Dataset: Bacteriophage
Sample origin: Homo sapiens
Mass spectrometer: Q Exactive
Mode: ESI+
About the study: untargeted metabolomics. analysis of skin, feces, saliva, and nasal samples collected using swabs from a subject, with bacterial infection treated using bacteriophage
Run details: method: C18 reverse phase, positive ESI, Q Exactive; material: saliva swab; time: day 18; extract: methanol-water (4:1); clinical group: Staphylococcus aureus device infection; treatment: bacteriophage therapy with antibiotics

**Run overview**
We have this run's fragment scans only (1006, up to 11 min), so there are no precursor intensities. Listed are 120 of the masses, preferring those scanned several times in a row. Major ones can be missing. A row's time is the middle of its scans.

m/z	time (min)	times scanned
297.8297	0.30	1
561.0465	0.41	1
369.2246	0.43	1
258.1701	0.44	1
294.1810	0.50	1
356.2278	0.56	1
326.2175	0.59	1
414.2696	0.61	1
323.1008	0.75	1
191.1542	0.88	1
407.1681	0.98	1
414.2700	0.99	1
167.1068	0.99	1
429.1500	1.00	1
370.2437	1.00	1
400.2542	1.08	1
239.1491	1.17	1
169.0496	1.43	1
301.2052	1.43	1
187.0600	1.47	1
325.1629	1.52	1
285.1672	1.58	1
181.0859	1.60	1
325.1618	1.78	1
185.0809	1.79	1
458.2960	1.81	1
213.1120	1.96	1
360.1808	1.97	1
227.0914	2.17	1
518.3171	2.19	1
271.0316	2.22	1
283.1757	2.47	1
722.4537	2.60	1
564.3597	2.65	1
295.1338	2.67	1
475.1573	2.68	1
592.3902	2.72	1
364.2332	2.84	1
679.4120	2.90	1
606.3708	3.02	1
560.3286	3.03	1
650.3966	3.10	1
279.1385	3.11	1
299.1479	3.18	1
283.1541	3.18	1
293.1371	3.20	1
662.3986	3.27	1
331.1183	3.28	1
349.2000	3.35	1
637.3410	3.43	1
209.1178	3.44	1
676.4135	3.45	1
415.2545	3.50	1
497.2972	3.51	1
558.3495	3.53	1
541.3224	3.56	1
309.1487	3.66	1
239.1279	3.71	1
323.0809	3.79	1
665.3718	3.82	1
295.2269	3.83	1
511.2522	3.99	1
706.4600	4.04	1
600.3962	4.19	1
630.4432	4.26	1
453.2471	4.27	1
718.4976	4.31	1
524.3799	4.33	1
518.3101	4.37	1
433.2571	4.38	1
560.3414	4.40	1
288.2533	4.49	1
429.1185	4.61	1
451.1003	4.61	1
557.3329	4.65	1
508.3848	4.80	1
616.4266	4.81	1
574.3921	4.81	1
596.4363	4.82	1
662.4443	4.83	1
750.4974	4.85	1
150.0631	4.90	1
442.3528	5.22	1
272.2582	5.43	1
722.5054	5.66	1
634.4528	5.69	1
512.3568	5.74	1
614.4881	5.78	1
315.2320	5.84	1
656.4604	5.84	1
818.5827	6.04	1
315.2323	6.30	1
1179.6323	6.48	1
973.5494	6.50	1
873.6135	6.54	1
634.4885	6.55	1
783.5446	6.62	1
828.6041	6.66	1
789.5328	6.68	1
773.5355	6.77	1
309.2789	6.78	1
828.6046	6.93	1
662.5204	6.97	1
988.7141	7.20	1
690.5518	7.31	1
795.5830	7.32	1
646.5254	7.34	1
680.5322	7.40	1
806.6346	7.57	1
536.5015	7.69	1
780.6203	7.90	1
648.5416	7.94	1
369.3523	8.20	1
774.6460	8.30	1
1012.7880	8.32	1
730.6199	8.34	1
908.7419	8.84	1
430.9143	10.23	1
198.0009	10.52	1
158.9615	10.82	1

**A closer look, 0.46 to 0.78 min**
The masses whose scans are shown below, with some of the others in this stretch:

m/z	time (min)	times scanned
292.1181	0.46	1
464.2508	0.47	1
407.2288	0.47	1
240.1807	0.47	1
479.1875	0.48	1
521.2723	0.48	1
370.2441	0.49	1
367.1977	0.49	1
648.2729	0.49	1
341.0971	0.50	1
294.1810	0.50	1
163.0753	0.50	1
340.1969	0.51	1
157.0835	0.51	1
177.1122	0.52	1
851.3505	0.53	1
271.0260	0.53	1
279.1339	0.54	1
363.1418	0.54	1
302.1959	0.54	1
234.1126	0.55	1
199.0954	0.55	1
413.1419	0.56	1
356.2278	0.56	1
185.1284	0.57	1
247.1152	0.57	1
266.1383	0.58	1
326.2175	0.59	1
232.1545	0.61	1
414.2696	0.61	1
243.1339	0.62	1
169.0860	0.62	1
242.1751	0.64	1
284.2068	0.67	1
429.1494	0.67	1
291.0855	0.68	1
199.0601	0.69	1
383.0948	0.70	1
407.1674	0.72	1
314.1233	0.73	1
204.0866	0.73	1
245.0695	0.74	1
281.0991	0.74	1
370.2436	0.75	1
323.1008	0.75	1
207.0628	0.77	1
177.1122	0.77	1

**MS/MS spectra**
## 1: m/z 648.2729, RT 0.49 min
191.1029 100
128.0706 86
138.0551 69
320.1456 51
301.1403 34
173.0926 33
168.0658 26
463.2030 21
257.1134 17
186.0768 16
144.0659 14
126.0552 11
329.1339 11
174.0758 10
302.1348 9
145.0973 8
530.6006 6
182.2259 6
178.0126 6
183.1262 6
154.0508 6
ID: Ion C26H42N5O14+, likely [M+H]+ of C26H41N5O14; structure open. Confidence 0.79.
Candidates, with the chance of each:
- 0.21 CC(=O)NC1C2OCC(O2)C(O)C1OC(C)C(=O)NC(C)C(=O)NC(CCC(=O)NC(CCCC(N)C(=O)O)C(=O)O)C(=O)O as [M+H]+
- 0.13 CC(=O)NC1C(O)OC(CO)C(O)C1OC(C)C(=O)NC(C)C(=O)NC(CCC(=O)NC(CCCC(N)C(=O)O)C(=O)O)C(=O)O as [M+H-H2O]+
- 0.66 none of these
Peak assignments:
- 126.0552 C6H8NO2+
- 128.0706 C6H10NO2+
- 138.0551 C7H8NO2+
- 144.0659 C6H10NO3+
- 145.0973 C6H13N2O2+
- 154.0508 C7H8NO3+
- 168.0658 C8H10NO3+
- 173.0926 C7H13N2O3+
- 174.0758 C7H12NO4+
- 191.1029 C7H15N2O4+
- 257.1134 C11H17N2O5+
- 301.1403 C13H21N2O6+
- 302.1348 C12H20N3O6+
- 320.1456 C12H22N3O7+

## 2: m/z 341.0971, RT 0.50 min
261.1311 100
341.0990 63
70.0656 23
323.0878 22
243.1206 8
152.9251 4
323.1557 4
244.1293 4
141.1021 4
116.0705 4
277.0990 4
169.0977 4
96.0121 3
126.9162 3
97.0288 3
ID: Mass differences fit H2O to 323.0878, HPO3 to 261.1311. Fragments with one fitting formula: 70.0656 C4H8N+.

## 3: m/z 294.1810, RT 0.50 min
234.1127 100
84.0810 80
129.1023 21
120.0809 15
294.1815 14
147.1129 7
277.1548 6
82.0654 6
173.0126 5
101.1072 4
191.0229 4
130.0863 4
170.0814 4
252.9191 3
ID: The ion is C15H24N3O3+. Confidence 1.00. Likely class: Carboxylic acids and derivatives.
Peak assignments:
- 82.0654 C5H8N+
- 84.0810 C5H10N+
- 101.1072 C5H13N2+
- 120.0809 C8H10N+
- 129.1023 C6H13N2O+
- 147.1129 C6H15N2O2+
- 234.1127 C13H16NO3+ (C2H8N2 lost)
- 277.1548 C15H21N2O3+ (NH3 lost)
- 294.1815 C15H24N3O3+ (precursor)

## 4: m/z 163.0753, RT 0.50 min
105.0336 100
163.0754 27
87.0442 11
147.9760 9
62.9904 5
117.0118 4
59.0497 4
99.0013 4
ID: Ion C10H11O2+, likely [M+H]+ of C10H10O2; structure open. A better scan would help confirm this. Confidence 0.88.
Candidates for C10H10O2 [M+H]+, with the chance of each:
- 0.23 Allyl benzoate, C=CCOC(=O)c1ccccc1
- 0.16 Benzoylacetone, CC(=O)CC(=O)c1ccccc1
- 0.14 3-methyl-2,4-benzodioxepine, CC1OC=c2ccccc2=CO1
- 0.47 none of these
Peak assignments:
- 59.0497 C3H7O+
- 87.0442 C4H7O2+ (C6H4 lost)
- 105.0336 C7H5O+ (C3H6O lost)
- 163.0754 C10H11O2+ (precursor)

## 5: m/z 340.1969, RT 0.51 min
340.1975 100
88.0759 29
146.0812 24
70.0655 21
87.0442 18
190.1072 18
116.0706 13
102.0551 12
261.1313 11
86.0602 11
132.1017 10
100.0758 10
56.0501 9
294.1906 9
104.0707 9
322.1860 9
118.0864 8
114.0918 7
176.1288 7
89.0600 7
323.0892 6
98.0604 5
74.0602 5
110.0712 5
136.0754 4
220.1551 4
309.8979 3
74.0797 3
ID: Formula C14H29NO8 ([M+H]+), rings plus double bonds: 1. No structure assigned.
Peak assignments:
- 56.0501 C3H6N+
- 70.0655 C4H8N+
- 74.0602 C3H8NO+
- 86.0602 C4H8NO+
- 87.0442 C4H7O2+
- 88.0759 C4H10NO+
- 89.0600 C4H9O2+
- 98.0604 C5H8NO+
- 100.0758 C5H10NO+
- 102.0551 C4H8NO2+
- 104.0707 C4H10NO2+
- 114.0918 C6H12NO+
- 116.0706 C5H10NO2+
- 118.0864 C5H12NO2+
- 132.1017 C6H14NO2+
- 136.0754 C8H10NO+
- 146.0812 C6H12NO3+
- 176.1288 C8H18NO3+
- 190.1072 C8H16NO4+
- 220.1551 C10H22NO4+
- 294.1906 C13H28NO6+ (CH2O2 lost)
- 322.1860 C14H28NO7+ (H2O lost)
- 340.1975 C14H30NO8+ (precursor)

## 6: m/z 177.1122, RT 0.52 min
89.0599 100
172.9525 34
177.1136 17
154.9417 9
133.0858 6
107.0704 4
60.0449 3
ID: The ion is C8H17O4+. Confidence 0.97.
Peak assignments:
- 89.0599 C4H9O2+ (C4H8O2 lost)
- 107.0704 C4H11O3+ (C4H6O lost)
- 133.0858 C6H13O3+ (C2H4O lost)
- 177.1136 C8H17O4+ (precursor)

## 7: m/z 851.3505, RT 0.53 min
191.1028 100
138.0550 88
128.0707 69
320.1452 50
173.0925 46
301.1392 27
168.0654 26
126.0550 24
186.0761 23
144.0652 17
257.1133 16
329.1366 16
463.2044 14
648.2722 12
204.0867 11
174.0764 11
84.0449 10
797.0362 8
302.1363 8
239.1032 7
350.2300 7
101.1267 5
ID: Ion C34H55N6O19+, likely [M+H]+ of C34H54N6O19; structure open. Confidence 0.95. Likely class: Carboxylic acids and derivatives.
Candidates for C34H54N6O19 [M+H]+, with the chance of each:
- 0.06 (NAG)(anNAM)-Aem, CC(=O)NC1C(OC2C3COC(O3)C(NC(C)=O)C2OC(C)C(=O)NC(C)C(=O)NC(CCC(=O)NC(CCCC(N)C(=O)O)C(=O)O)C(=O)O)OC(CO)C(O)C1O
- 0.05 CC(=O)NC1C(OC2C3COC(O3)C(NC(C)=O)C2OC(C)C(=O)NC(C)C(=O)NC(CCC(=O)O)C(=O)NC(CCCC(N)C(=O)O)C(=O)O)OC(CO)C(O)C1O
- 0.89 none of these
Peak assignments:
- 84.0449 C4H6NO+
- 126.0550 C6H8NO2+
- 128.0707 C6H10NO2+
- 138.0550 C7H8NO2+
- 144.0652 C6H10NO3+
- 168.0654 C8H10NO3+
- 173.0925 C7H13N2O3+
- 174.0764 C7H12NO4+
- 186.0761 C8H12NO4+
- 191.1028 C7H15N2O4+
- 204.0867 C8H14NO5+
- 239.1032 C11H15N2O4+
- 257.1133 C11H17N2O5+
- 301.1392 C13H21N2O6+
- 320.1452 C12H22N3O7+
- 329.1366 C15H17N6O3+
- 350.2300 C15H32N3O6+

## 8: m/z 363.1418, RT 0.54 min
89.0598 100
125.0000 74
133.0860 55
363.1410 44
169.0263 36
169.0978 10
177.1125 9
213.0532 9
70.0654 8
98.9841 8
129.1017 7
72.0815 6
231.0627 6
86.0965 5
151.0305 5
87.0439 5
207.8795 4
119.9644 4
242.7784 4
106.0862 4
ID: [M+H]+ of C12H27O10P; best candidate, uncertain: hexaethylene glycol monophosphate, O=P(O)(O)OCCOCCOCCOCCOCCOCCO. Confidence 0.63. Likely class: Organic phosphoric acids and derivatives.
Candidates for C12H27O10P [M+H]+, with the chance of each:
- 0.63 hexaethylene glycol monophosphate, O=P(O)(O)OCCOCCOCCOCCOCCOCCO
- 0.11 bis[2-[2-(2-hydroxyethoxy)ethoxy]ethyl] hydrogen phosphate, O=P(O)(OCCOCCOCCO)OCCOCCOCCO
- 0.26 none of these
Peak assignments:
- 87.0439 C4H7O2+
- 89.0598 C4H9O2+
- 98.9841 H4O4P+
- 125.0000 C2H6O4P+
- 133.0860 C6H13O3+
- 169.0263 C4H10O5P+
- 177.1125 C8H17O4+
- 213.0532 C6H14O6P+
- 231.0627 C6H16O7P+
- 363.1410 C12H28O10P+ (precursor)

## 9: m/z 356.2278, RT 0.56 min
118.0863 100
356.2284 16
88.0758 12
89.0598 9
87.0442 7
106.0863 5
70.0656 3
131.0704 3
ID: Ion formula probably C15H34NO8+. Confidence 0.55.
Peak assignments:
- 87.0442 C4H7O2+
- 88.0758 C4H10NO+
- 89.0598 C4H9O2+
- 106.0863 C4H12NO2+
- 118.0863 C5H12NO2+
- 356.2284 C15H34NO8+ (precursor)

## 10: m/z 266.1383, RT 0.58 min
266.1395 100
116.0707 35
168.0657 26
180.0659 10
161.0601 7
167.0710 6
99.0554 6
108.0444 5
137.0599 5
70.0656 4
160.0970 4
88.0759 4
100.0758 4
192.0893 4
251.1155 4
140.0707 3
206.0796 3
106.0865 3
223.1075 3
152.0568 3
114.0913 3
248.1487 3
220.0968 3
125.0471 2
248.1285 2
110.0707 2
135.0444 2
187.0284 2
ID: Ion formula probably C14H20NO4+. Confidence 0.56.
Peak assignments:
- 70.0656 C4H8N+
- 88.0759 C4H10NO+
- 100.0758 C5H10NO+
- 106.0865 C4H12NO2+
- 108.0444 C6H6NO+
- 114.0913 C6H12NO+
- 116.0707 C5H10NO2+
- 135.0444 C8H7O2+
- 137.0599 C8H9O2+
- 140.0707 C7H10NO2+
- 160.0970 C7H14NO3+
- 161.0601 C10H9O2+
- 167.0710 C9H11O3+ (C5H9NO lost)
- 168.0657 C8H10NO3+ (C6H10O lost)
- 180.0659 C9H10NO3+ (C5H10O lost)
- 220.0968 C12H14NO3+ (C2H6O lost)
- 248.1285 C14H18NO3+ (H2O lost)
- 251.1155 C13H17NO4+•
- 266.1395 C14H20NO4+ (precursor)

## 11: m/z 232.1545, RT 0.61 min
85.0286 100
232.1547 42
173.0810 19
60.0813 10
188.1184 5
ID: The ion is C11H22NO4+. Confidence 1.00. Likely class: Fatty Acyls.
Peak assignments:
- 60.0813 C3H10N+
- 85.0286 C4H5O2+
- 173.0810 C8H13O4+ (C3H9N lost)
- 232.1547 C11H22NO4+ (precursor)

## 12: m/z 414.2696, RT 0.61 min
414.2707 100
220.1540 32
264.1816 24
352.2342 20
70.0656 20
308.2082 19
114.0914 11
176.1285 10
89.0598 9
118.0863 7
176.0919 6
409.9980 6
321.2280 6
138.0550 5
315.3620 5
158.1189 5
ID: Ion C18H40NO9+, likely [M+H]+ of C18H39NO9; structure open. Confidence 0.85.
Peak assignments:
- 70.0656 C4H8N+
- 89.0598 C4H9O2+
- 114.0914 C6H12NO+
- 118.0863 C5H12NO2+
- 138.0550 C7H8NO2+
- 176.0919 C7H14NO4+
- 176.1285 C8H18NO3+
- 220.1540 C10H22NO4+
- 264.1816 C12H26NO5+
- 308.2082 C14H30NO6+
- 321.2280 C16H33O6+ (C2H7NO3 lost)
- 352.2342 C16H34NO7+ (C2H6O2 lost)
- 414.2707 C18H40NO9+ (precursor)

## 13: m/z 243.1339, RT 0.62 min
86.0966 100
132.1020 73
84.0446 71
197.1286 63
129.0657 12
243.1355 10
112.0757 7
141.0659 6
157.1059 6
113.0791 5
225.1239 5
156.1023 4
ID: Level 3: related to the [M+H]+ ion of Pyroglutamylvaline, CC(C)C(NC(=O)C1CCC(=O)N1)C(=O)O, with +CH2 (+14.0157 Da). Ion C11H19N2O4+, neutral C11H18N2O4. Likely change: one more CH2 (methylated form or homolog). The formula is firmer than the structure.
Peak assignments:
- 84.0446 C4H6NO+
- 86.0966 C5H12N+
- 129.0657 C5H9N2O2+
- 132.1020 C6H14NO2+
- 197.1286 C10H17N2O2+ (CH2O2 lost)
- 225.1239 C11H17N2O3+ (H2O lost)
- 243.1355 C11H19N2O4+ (precursor)

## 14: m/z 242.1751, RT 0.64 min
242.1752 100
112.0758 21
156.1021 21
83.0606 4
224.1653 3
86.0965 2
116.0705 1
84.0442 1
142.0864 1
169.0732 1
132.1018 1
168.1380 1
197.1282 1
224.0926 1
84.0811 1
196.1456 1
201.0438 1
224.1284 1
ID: The ion is C13H24NO3+. Confidence 0.95.
Peak assignments:
- 84.0442 C4H6NO+
- 86.0965 C5H12N+
- 112.0758 C6H10NO+
- 116.0705 C5H10NO2+
- 132.1018 C6H14NO2+
- 142.0864 C7H12NO2+
- 156.1021 C8H14NO2+ (C5H10O lost)
- 224.1653 C13H22NO2+ (H2O lost)
- 242.1752 C13H24NO3+ (precursor)

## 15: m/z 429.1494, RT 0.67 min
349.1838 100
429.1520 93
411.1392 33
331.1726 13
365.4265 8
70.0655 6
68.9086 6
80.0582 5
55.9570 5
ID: Ion C14H31NaO11P+, likely [M+Na]+ of C14H31O11P; structure open. Confidence 0.90.
Candidates for C14H31O11P [M+Na]+, with the chance of each:
- 0.23 O=P(O)(O)OCCOCCOCCOCCOCCOCCOCCO (in silico)
- 0.77 none of these
Peak assignments:
- 331.1726 C14H28NaO7+ (H3PO4 lost)
- 349.1838 C14H30NaO8+ (HPO3 lost)
- 411.1392 C14H29NaO10P+ (H2O lost)
- 429.1520 C14H31NaO11P+ (precursor)

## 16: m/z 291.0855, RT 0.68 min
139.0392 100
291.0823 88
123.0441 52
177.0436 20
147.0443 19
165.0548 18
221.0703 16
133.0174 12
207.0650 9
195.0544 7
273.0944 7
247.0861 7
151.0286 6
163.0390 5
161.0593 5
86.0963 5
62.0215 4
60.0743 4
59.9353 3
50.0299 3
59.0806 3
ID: Fragments with one fitting formula: 139.0392 C7H7O3+, 123.0441 C7H7O2+. Formula candidates: C15H15O6+, score 0.20. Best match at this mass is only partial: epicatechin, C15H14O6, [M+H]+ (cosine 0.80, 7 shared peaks).

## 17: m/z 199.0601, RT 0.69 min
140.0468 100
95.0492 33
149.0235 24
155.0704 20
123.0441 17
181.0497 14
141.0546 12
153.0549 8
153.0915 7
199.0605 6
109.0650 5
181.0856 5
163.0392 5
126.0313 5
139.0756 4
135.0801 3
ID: Ion C9H11O5+, likely [M+H]+ of C9H10O5; structure open. Confidence 0.99. Likely class: Benzene and substituted derivatives.
Candidates for C9H10O5 [M+H]+, with the chance of each:
- 0.12 Syringic acid, COc1cc(C(=O)O)cc(OC)c1O
- 0.09 3-Hydroxy-4,5-dimethoxybenzoic acid, COc1cc(C(=O)O)cc(O)c1OC
- 0.79 none of these
Peak assignments:
- 95.0492 C6H7O+
- 109.0650 C7H9O+ (C2H2O4 lost)
- 123.0441 C7H7O2+ (C2H4O3 lost)
- 140.0468 C7H8O3+•
- 141.0546 C7H9O3+ (C2H2O2 lost)
- 149.0235 C8H5O3+
- 153.0549 C8H9O3+ (CH2O2 lost)
- 155.0704 C8H11O3+ (CO2 lost)
- 163.0392 C9H7O3+ (2 H2O lost)
- 181.0497 C9H9O4+ (H2O lost)
- 199.0605 C9H11O5+ (precursor)

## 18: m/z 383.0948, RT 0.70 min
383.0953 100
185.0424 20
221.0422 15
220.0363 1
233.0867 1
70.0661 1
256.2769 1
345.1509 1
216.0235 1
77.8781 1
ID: Ion C15H20NaO10+, likely [M+Na]+ of C15H20O10; structure open. Confidence 0.97.
Candidates for C15H20O10 [M+Na]+, with the chance of each:
- 0.07 Benzoic acid + 1O, 2MeO, O-Hex, COc1cc(C(=O)OC2OC(CO)C(O)C(O)C2O)cc(OC)c1O
- 0.07 Glucosyringic acid, COc1cc(C(=O)O)cc(OC)c1OC1OC(CO)C(O)C(O)C1O
- 0.86 none of these
Peak assignments:
- 185.0424 C6H10NaO5+
- 221.0422 C9H10NaO5+
- 383.0953 C15H20NaO10+ (precursor)

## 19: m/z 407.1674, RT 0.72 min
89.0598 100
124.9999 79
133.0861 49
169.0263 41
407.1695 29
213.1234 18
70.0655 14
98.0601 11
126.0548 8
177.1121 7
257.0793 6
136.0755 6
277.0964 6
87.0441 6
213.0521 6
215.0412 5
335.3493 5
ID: Appears at about the same time as scan 15, and together they fit one molecule, C14H31O11P, as [M+Na]+ there and [M+H]+ here. From this scan alone: Fragments with one fitting formula: 136.0755 C8H10NO+, 133.0861 C6H13O3+, 126.0548 C6H8NO2+, 98.0601 C5H8NO+, 89.0598 C4H9O2+, 87.0441 C4H7O2+, 70.0655 C4H8N+.

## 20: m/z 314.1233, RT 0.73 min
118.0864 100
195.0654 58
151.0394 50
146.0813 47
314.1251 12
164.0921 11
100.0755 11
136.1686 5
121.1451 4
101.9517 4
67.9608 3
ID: Ion formula probably C14H20NO7+. Confidence 0.67.
Peak assignments:
- 100.0755 C5H10NO+
- 118.0864 C5H12NO2+
- 146.0813 C6H12NO3+
- 151.0394 C8H7O3+
- 164.0921 C6H14NO4+
- 195.0654 C10H11O4+
- 314.1251 C14H20NO7+ (precursor)

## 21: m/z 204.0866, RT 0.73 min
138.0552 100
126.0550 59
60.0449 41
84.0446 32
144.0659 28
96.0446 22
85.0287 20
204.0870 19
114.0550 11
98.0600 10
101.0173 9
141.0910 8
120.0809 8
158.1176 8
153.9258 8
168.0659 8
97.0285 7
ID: Likely N-acetylglucosamine, CC(=O)NC1C(O)OC(CO)C(O)C1O or a close isomer (C8H15NO6, [M+H-H2O]+). Confidence 0.75. Likely class: Organooxygen compounds.
Candidates for C8H15NO6 [M+H-H2O]+, with the chance of each:
- 0.44 N-acetylglucosamine, CC(=O)NC1C(O)OC(CO)C(O)C1O
- 0.05 N-Acetyl-D-Mannosamine, CC(=O)NC(C=O)C(O)C(O)C(O)CO
- 0.51 none of these
Peak assignments:
- 60.0449 C2H6NO+
- 84.0446 C4H6NO+
- 85.0287 C4H5O2+
- 96.0446 C5H6NO+
- 97.0285 C5H5O2+
- 98.0600 C5H8NO+
- 114.0550 C5H8NO2+ (C3H6O3 lost)
- 126.0550 C6H8NO2+ (C2H6O3 lost)
- 138.0552 C7H8NO2+
- 144.0659 C6H10NO3+ (C2H4O2 lost)
- 168.0659 C8H10NO3+ (2 H2O lost)
- 204.0870 C8H14NO5+ (precursor)

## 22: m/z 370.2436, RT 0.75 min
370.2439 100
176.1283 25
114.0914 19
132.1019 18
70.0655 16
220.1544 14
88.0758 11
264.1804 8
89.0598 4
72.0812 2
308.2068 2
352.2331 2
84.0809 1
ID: The ion is C16H36NO8+. Confidence 0.93.
Peak assignments:
- 70.0655 C4H8N+
- 72.0812 C4H10N+
- 84.0809 C5H10N+
- 88.0758 C4H10NO+
- 89.0598 C4H9O2+
- 114.0914 C6H12NO+
- 132.1019 C6H14NO2+
- 176.1283 C8H18NO3+
- 220.1544 C10H22NO4+
- 264.1804 C12H26NO5+
- 308.2068 C14H30NO6+ (C2H6O2 lost)
- 352.2331 C16H34NO7+ (H2O lost)
- 370.2439 C16H36NO8+ (precursor)

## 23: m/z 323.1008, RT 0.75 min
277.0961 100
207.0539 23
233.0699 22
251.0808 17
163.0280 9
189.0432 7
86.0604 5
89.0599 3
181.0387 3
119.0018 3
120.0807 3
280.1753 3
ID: Likely metal adduct ion. Confidence 0.51.

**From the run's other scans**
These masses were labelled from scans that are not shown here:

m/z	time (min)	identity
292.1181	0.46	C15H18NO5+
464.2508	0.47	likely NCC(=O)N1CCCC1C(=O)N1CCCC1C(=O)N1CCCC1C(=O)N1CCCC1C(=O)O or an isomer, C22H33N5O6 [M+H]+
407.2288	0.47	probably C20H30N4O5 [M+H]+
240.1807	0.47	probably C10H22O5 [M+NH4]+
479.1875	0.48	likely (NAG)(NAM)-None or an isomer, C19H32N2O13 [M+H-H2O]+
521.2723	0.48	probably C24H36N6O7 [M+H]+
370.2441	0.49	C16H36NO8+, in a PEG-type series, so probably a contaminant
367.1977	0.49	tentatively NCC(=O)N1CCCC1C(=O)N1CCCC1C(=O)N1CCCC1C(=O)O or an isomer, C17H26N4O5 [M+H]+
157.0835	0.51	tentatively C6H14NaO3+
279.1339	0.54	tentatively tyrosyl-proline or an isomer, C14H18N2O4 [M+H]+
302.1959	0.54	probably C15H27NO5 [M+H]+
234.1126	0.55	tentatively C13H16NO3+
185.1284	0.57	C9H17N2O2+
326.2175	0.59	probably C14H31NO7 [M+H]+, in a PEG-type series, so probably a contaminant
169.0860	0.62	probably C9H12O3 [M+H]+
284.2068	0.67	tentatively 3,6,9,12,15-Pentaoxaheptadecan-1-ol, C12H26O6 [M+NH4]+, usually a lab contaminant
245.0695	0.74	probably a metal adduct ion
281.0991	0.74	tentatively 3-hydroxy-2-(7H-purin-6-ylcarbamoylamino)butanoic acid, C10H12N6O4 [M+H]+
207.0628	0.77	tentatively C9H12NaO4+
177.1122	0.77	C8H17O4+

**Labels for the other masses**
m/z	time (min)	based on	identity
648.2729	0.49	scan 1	probably C26H41N5O14 [M+H]+
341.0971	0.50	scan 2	not assigned
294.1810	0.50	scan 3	C15H24N3O3+
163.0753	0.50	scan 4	probably C10H10O2 [M+H]+
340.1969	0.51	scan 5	probably C14H29NO8 [M+H]+
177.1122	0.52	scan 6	C8H17O4+
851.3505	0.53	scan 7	probably C34H54N6O19 [M+H]+
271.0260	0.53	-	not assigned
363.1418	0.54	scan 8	tentatively hexaethylene glycol monophosphate, C12H27O10P [M+H]+, usually a lab contaminant
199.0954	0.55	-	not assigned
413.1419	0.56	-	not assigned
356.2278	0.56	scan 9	tentatively C15H34NO8+
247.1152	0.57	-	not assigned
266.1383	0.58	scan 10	tentatively C14H20NO4+
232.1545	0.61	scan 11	C11H22NO4+
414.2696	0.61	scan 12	probably C18H39NO9 [M+H]+, in a PEG-type series, so probably a contaminant
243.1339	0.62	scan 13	probably C11H18N2O4 [M+H]+
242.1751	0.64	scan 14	C13H24NO3+
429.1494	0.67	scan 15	probably C14H31O11P [M+Na]+
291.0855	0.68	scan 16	not assigned
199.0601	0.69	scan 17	probably C9H10O5 [M+H]+
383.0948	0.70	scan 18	probably C15H20O10 [M+Na]+
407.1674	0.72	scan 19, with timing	probably [M+H]+ of the molecule that gives 429.1494 (C14H31O11P)
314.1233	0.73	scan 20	tentatively C14H20NO7+
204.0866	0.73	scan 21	likely N-acetylglucosamine or an isomer, C8H15NO6 [M+H-H2O]+
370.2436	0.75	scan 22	C16H36NO8+, in a PEG-type series, so probably a contaminant
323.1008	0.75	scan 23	probably a metal adduct ion

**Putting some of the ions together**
- At 0.67 min, 2 masses probably come from one molecule, C14H31O11P: 429.1494 [M+Na]+ and 407.1674 [M+H]+.